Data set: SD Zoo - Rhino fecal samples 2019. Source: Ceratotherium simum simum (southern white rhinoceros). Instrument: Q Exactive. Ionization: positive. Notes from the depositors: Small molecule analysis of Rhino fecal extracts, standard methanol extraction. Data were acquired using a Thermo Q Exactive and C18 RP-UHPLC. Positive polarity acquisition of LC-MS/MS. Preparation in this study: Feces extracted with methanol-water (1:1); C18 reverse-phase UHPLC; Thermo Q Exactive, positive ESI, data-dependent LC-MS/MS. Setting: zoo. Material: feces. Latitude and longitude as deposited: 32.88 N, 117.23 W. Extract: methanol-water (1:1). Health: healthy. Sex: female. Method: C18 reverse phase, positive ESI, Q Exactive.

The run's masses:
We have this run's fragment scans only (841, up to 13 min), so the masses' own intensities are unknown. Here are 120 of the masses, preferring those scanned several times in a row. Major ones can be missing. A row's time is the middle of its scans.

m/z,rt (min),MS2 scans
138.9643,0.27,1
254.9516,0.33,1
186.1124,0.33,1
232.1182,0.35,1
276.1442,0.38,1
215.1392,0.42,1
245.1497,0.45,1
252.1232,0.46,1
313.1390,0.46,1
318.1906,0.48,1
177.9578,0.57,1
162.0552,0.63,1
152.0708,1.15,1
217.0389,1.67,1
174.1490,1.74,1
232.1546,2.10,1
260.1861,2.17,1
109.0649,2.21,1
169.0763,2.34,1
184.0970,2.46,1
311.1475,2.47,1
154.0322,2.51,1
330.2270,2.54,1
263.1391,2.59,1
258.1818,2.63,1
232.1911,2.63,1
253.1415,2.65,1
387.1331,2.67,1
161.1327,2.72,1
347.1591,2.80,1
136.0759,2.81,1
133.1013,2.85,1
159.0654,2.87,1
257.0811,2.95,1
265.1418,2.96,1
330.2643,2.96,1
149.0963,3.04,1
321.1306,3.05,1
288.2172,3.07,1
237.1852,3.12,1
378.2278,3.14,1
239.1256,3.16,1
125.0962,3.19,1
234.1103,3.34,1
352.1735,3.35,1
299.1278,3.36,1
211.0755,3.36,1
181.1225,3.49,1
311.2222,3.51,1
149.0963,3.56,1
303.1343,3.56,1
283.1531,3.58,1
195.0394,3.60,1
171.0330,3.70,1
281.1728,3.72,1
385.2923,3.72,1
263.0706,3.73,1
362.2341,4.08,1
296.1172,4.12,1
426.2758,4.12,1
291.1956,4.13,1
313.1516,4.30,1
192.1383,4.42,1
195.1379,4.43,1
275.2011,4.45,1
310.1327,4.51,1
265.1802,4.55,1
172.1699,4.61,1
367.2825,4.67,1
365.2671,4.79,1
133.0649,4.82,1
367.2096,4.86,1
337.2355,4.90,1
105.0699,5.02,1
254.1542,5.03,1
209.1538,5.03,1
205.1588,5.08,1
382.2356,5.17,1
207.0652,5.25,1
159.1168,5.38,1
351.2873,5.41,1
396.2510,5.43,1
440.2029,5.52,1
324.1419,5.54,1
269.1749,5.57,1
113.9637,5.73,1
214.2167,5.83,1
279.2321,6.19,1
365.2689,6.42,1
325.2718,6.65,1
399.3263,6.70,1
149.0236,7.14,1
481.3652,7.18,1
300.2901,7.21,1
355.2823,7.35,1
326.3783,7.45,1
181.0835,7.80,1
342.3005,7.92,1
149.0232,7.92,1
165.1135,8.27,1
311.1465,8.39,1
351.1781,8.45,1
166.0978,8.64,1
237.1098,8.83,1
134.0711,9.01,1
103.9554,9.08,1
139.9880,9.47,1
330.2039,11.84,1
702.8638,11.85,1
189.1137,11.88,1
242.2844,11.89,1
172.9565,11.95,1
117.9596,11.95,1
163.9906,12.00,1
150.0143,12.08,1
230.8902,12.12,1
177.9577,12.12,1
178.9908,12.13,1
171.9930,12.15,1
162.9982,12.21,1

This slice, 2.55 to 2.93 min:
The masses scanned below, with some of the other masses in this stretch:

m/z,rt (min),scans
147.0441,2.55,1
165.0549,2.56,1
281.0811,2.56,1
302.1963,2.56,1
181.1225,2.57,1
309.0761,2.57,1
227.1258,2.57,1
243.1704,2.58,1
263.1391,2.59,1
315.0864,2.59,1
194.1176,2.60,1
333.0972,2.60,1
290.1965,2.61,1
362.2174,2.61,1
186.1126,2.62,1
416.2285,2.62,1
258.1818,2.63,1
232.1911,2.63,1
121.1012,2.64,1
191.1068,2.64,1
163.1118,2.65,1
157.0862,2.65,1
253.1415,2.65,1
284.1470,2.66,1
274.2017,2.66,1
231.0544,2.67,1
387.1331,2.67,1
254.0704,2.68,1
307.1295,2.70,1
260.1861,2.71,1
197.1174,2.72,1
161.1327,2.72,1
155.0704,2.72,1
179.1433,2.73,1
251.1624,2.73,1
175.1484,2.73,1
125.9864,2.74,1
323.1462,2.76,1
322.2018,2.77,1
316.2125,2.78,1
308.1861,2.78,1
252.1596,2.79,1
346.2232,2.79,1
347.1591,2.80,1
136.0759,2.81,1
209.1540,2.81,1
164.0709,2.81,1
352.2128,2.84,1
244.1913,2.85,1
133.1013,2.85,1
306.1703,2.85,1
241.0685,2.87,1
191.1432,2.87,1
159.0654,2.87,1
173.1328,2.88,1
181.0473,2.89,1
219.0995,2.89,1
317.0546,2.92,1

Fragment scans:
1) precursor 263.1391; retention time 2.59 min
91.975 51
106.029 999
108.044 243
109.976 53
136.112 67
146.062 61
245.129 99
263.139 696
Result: The ion is C14H19N2O3+.
Peak formulas, by exact mass: 106.029: C6H4NO+; 108.044: C6H6NO+; 136.112: C9H14N+; 245.129: C14H17N2O2+ loss of H2O; 263.139: precursor

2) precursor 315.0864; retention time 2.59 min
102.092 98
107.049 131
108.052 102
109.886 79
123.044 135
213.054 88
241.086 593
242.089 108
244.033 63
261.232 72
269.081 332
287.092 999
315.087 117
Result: The ion is C17H15O6+.
Peak formulas, by exact mass: 107.049: C7H7O+; 123.044: C7H7O2+; 213.054: C13H9O3+; 241.086: C15H13O3+ loss of C2H2O3; 269.081: C16H13O4+ loss of CH2O2; 287.092: C16H15O5+ loss of CO; 315.087: precursor

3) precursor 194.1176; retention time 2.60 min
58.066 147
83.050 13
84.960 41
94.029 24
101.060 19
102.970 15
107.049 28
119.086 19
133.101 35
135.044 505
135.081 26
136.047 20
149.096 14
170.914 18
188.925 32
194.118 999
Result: Tentatively (4-carboxyphenyl)methyl-trimethylazanium, C[N+](C)(C)Cc1ccc(C(=O)O)cc1 (C11H16NO2, [M]+).
Peak formulas, by exact mass: 58.066: C3H8N+; 94.029: C5H4NO+; 107.049: C7H7O+ loss of C4H9NO; 133.101: C10H13+ loss of CH3NO2; 135.044: C8H7O2+ loss of C3H9N; 135.081: C9H11O+ loss of C2H5NO; 194.118: precursor
Candidates for C11H16NO2 [M]+, with the chance of each: (4-carboxyphenyl)methyl-trimethylazanium, C[N+](C)(C)Cc1ccc(C(=O)O)cc1: 0.55; (3-carboxyphenyl)methyl-trimethylazanium, C[N+](C)(C)Cc1cccc(C(=O)O)c1: 0.06; other: 0.39

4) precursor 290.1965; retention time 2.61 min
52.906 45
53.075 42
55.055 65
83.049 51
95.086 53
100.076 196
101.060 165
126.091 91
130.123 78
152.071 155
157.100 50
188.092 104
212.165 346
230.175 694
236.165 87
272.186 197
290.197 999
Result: Ion C14H28NO5+, likely [M+H]+ of C14H27NO5; structure open.
Peak formulas, by exact mass: 55.055: C4H7+; 83.049: C5H7O+; 95.086: C7H11+; 100.076: C5H10NO+; 101.060: C5H9O2+; 126.091: C7H12NO+; 130.123: C7H16NO+; 152.071: C8H10NO2+; 188.092: C8H14NO4+; 212.165: C12H22NO2+ loss of C2H6O3; 230.175: C12H24NO3+ loss of C2H4O2; 236.165: C14H22NO2+ loss of 3 H2O; 272.186: C14H26NO4+ loss of H2O; 290.197: precursor

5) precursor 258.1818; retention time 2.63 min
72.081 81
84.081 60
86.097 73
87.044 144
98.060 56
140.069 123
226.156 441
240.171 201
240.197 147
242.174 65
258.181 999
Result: Tentative composition C12H24N3O3+. This scan alone may not settle the call.
Peak formulas, by exact mass: 72.081: C4H10N+; 84.081: C5H10N+; 86.097: C5H12N+; 87.044: C4H7O2+; 98.060: C5H8NO+; 226.156: C11H20N3O2+ loss of CH4O; 240.171: C12H22N3O2+ loss of H2O; 258.181: precursor

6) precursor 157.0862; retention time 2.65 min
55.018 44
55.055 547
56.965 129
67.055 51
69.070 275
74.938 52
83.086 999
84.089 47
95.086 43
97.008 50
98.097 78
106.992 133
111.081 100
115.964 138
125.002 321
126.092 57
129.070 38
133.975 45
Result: The ion is C8H13O3+.
Peak formulas, by exact mass: 55.018: C3H3O+; 55.055: C4H7+; 67.055: C5H7+ loss of C3H6O3; 69.070: C5H9+ loss of C3H4O3; 83.086: C6H11+ loss of C2H2O3; 95.086: C7H11+ loss of CH2O3; 111.081: C7H11O+ loss of CH2O2
Candidates, with the chance of each: Suberic acid, O=C(O)CCCCCCC(=O)O as [M+H-H2O]+: 0.19; 3,3,5-trimethyloxane-2,6-dione, CC1CC(C)(C)C(=O)OC1=O as [M+H]+: 0.08; 3-ethyl-3-methyloxane-2,6-dione, CCC1(C)CCC(=O)OC1=O as [M+H]+: 0.07; 3,3-dimethyloxepane-2,7-dione, CC1(C)CCCC(=O)OC1=O as [M+H]+: 0.06; other: 0.60

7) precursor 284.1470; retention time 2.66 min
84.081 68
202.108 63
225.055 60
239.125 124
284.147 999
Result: Tentative composition C12H23NNaO5+.
Peak formulas, by exact mass: 84.081: C5H10N+; 202.108: C9H16NO4+ loss of C3H7NaO; 239.125: C11H20NaO4+ loss of CH3NO; 284.147: precursor

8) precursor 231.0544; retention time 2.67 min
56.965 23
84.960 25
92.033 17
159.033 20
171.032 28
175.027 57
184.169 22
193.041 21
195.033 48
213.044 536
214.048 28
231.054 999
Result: Reads as metal adduct ion.

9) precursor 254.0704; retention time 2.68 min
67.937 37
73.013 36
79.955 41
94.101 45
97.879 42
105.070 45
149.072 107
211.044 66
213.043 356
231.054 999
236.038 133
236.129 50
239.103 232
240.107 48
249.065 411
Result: Reads as metal adduct ion.

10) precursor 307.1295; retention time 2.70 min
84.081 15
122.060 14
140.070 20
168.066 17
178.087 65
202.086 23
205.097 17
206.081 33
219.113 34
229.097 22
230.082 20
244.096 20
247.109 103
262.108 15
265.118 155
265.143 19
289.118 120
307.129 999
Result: Ion C15H19N2O5+, likely [M+H]+ of C15H18N2O5; structure open.
Peak formulas, by exact mass: 84.081: C5H10N+; 122.060: C7H8NO+; 140.070: C7H10NO2+; 168.066: C8H10NO3+; 178.087: C10H12NO2+; 202.086: C12H12NO2+; 205.097: C11H13N2O2+; 206.081: C11H12NO3+; 219.113: C12H15N2O2+ loss of C3H4O3; 229.097: C13H13N2O2+ loss of C2H6O3; 230.082: C13H12NO3+ loss of C2H7NO2; 247.109: C13H15N2O3+ loss of C2H4O2; 262.108: C14H16NO4+ loss of CH3NO; 265.118: C13H17N2O4+ loss of C2H2O; 289.118: C15H17N2O4+ loss of H2O; 307.129: precursor

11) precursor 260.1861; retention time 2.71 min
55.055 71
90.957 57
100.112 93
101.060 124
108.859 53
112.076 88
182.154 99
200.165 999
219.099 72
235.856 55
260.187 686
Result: The ion is C13H26NO4+.
Peak formulas, by exact mass: 55.055: C4H7+; 100.112: C6H14N+; 101.060: C5H9O2+; 112.076: C6H10NO+; 182.154: C11H20NO+ loss of C2H6O3; 200.165: C11H22NO2+ loss of C2H4O2; 260.187: precursor

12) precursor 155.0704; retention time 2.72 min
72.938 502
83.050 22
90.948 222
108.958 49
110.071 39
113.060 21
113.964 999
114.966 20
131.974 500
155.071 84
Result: The ion is C8H11O3+. Some main peaks are unassigned, so the spectrum may be mixed.

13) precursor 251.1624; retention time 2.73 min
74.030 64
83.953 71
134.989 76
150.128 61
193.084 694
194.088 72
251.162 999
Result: Tentative composition C13H24NaO3+.
Peak formulas, by exact mass: 193.084: C9H14NaO3+ loss of C4H10; 251.162: precursor
Candidates for C13H24O3 [M+Na]+, with the chance of each: menthyl lactate, CC1CCC(C(C)C)C(OC(=O)C(C)O)C1: 0.28; other: 0.72

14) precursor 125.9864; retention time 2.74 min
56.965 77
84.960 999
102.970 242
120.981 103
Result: Reads as calcium adduct ion (CaC3H4NO2+).

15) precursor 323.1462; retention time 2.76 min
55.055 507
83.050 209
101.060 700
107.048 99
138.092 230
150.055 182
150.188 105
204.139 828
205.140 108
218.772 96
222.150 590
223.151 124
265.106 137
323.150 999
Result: Tentative composition C15H24NaO6+. This scan alone may not settle the call.

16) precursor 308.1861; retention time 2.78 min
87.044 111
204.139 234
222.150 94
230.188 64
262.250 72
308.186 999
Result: Ion C17H26NO4+, likely [M+H]+ of C17H25NO4; structure open.
Peak formulas, by exact mass: 87.044: C4H7O2+; 204.139: C13H18NO+; 222.150: C13H20NO2+ loss of C4H6O2; 308.186: precursor

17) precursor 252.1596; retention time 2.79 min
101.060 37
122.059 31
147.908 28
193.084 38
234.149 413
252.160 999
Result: The ion is C14H22NO3+.
Peak formulas, by exact mass: 101.060: C5H9O2+; 122.059: C7H8NO+; 234.149: C14H20NO2+ loss of H2O; 252.160: precursor

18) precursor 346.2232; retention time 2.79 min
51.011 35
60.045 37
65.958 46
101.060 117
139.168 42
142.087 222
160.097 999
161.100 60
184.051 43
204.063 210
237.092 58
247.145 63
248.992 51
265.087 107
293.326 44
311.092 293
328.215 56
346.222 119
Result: Tentative composition C17H32NO6+. This ion alone may not settle the call.
Peak formulas, by exact mass: 101.060: C5H9O2+; 142.087: C7H12NO2+; 160.097: C7H14NO3+; 346.222: precursor

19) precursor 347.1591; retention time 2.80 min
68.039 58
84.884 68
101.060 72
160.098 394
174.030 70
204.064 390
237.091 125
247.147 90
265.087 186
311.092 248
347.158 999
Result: Small ions: 160.098 C7H14NO3+, 101.060 C5H9O2+. No formula scored well. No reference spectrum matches.

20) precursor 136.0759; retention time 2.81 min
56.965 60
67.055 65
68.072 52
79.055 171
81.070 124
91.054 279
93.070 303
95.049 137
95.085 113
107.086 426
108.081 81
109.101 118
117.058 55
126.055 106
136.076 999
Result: The ion is C8H10NO+.
Peak formulas, by exact mass: 67.055: C5H7+ loss of C3H3NO; 79.055: C6H7+ loss of C2H3NO; 81.070: C6H9+ loss of C2HNO; 91.054: C7H7+ loss of CH3NO; 93.070: C7H9+ loss of HNCO; 95.049: C6H7O+ loss of C2H3N; 108.081: C7H10N+ loss of CO; 117.058: C8H7N+•; 136.076: precursor

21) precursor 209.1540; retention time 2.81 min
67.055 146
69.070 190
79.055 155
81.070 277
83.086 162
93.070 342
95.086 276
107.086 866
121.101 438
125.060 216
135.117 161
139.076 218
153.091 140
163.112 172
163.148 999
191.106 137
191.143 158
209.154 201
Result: The ion is C13H21O2+.
Peak formulas, by exact mass: 67.055: C5H7+; 69.070: C5H9+; 79.055: C6H7+; 81.070: C6H9+; 83.086: C6H11+; 93.070: C7H9+; 95.086: C7H11+; 107.086: C8H11+; 121.101: C9H13+ loss of C4H8O2; 125.060: C7H9O2+ loss of C6H12; 135.117: C10H15+ loss of C3H6O2; 139.076: C8H11O2+ loss of C5H10; 153.091: C9H13O2+ loss of C4H8; 163.112: C11H15O+ loss of C2H6O; 163.148: C12H19+ loss of CH2O2; 191.143: C13H19O+ loss of H2O; 209.154: precursor

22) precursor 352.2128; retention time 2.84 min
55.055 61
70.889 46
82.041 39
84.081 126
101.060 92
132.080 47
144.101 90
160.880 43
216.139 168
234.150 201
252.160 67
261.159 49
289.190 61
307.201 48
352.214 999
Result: Tentative composition C19H30NO5+. This scan alone may not settle the call.
Peak formulas, by exact mass: 55.055: C4H7+; 84.081: C5H10N+; 101.060: C5H9O2+; 132.080: C9H10N+; 144.101: C7H14NO2+; 216.139: C14H18NO+; 234.150: C14H20NO2+; 252.160: C14H22NO3+; 352.214: precursor

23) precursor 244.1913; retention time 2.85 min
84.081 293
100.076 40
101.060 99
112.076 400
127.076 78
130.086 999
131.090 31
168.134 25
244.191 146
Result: Ion C13H26NO3+, likely [M+H]+ of C13H25NO3; structure open.
Peak formulas, by exact mass: 84.081: C5H10N+; 100.076: C5H10NO+; 101.060: C5H9O2+; 112.076: C6H10NO+; 127.076: C7H11O2+; 130.086: C6H12NO2+; 244.191: precursor

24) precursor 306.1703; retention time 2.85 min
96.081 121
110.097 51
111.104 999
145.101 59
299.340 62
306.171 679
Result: Ion C17H24NO4+, likely [M+H]+ of C17H23NO4; structure open.
Peak formulas, by exact mass: 96.081: C6H10N+; 110.097: C7H12N+; 145.101: C11H13+; 306.171: precursor

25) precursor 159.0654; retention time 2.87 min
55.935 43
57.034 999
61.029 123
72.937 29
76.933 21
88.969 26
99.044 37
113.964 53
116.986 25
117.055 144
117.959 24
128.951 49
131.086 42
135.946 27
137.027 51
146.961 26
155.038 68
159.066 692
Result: Tentative composition C7H11O4+. May be an in-source fragment.
Peak formulas, by exact mass: 57.034: C3H5O+; 61.029: C2H5O2+ loss of C5H6O2; 117.055: C5H9O3+ loss of C2H2O; 159.066: precursor

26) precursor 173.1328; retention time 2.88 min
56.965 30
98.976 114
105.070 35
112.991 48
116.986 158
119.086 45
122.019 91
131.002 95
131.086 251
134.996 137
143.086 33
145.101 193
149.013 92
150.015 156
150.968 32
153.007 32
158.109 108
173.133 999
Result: The ion is C13H17+.

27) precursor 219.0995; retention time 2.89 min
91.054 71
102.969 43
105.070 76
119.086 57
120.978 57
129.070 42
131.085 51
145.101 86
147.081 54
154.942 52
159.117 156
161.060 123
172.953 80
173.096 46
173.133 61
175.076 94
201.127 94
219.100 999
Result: The ion is C11H16NaO3+. This ion alone may not settle the call.

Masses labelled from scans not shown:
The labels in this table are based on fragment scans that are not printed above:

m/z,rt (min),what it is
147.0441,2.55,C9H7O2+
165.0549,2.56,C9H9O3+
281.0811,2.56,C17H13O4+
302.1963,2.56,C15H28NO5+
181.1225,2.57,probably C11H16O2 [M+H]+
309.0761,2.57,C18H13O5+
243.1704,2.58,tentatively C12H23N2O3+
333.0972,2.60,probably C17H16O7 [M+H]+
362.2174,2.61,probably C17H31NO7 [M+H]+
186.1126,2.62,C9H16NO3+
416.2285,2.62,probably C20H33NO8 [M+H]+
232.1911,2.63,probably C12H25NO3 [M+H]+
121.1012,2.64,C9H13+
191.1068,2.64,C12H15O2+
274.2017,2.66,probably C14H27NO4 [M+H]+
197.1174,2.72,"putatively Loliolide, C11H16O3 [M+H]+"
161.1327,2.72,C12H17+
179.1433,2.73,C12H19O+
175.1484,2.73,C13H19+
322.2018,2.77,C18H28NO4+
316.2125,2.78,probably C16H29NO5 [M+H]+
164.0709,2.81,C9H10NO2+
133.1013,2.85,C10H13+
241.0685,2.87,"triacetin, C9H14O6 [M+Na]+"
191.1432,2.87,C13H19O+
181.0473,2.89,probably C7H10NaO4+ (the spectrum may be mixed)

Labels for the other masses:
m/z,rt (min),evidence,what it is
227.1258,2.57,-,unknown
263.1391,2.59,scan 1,C14H19N2O3+
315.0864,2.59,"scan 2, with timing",probably [M+H-H2O]+ of the molecule that gives 333.0972 (C17H16O7)
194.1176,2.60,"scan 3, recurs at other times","tentatively (4-carboxyphenyl)methyl-trimethylazanium, C11H16NO2 [M]+, usually a lab contaminant (perhaps background, or a peak's tail)"
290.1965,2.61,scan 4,probably C14H27NO5 [M+H]+
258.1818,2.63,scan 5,tentatively C12H24N3O3+
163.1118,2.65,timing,probably [M+H-H2O]+ of the molecule that gives 181.1225 (C11H16O2)
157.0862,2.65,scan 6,C8H13O3+
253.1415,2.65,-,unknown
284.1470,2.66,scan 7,tentatively C12H23NNaO5+
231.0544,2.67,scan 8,probably a metal adduct ion
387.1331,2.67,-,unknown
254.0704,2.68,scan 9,probably a metal adduct ion
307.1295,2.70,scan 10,probably C15H18N2O5 [M+H]+
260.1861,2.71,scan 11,C13H26NO4+
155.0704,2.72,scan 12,probably C8H11O3+ (the spectrum may be mixed)
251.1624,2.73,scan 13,tentatively C13H24NaO3+
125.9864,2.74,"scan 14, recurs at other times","probably a calcium adduct ion (perhaps background, or a peak's tail)"
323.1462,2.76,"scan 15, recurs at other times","tentatively C15H24NaO6+ (perhaps background, or a peak's tail)"
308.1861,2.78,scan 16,probably C17H25NO4 [M+H]+
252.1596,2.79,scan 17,C14H22NO3+
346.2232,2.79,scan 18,tentatively C17H32NO6+
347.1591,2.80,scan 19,unknown
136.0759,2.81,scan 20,C8H10NO+
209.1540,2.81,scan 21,C13H21O2+
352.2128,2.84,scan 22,tentatively C19H30NO5+
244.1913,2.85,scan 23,probably C13H25NO3 [M+H]+
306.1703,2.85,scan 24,probably C17H23NO4 [M+H]+
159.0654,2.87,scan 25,tentatively C7H11O4+
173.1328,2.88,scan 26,probably C13H17+
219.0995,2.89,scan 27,probably C11H16NaO3+
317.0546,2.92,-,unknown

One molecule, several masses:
- At 2.57 min, 2 masses probably come from one molecule, C11H16O2: 181.1225 [M+H]+ and 163.1118 [M+H-H2O]+.
- At 2.60 min, 2 masses probably come from one molecule, C17H16O7: 333.0972 [M+H]+ and 315.0864 [M+H-H2O]+.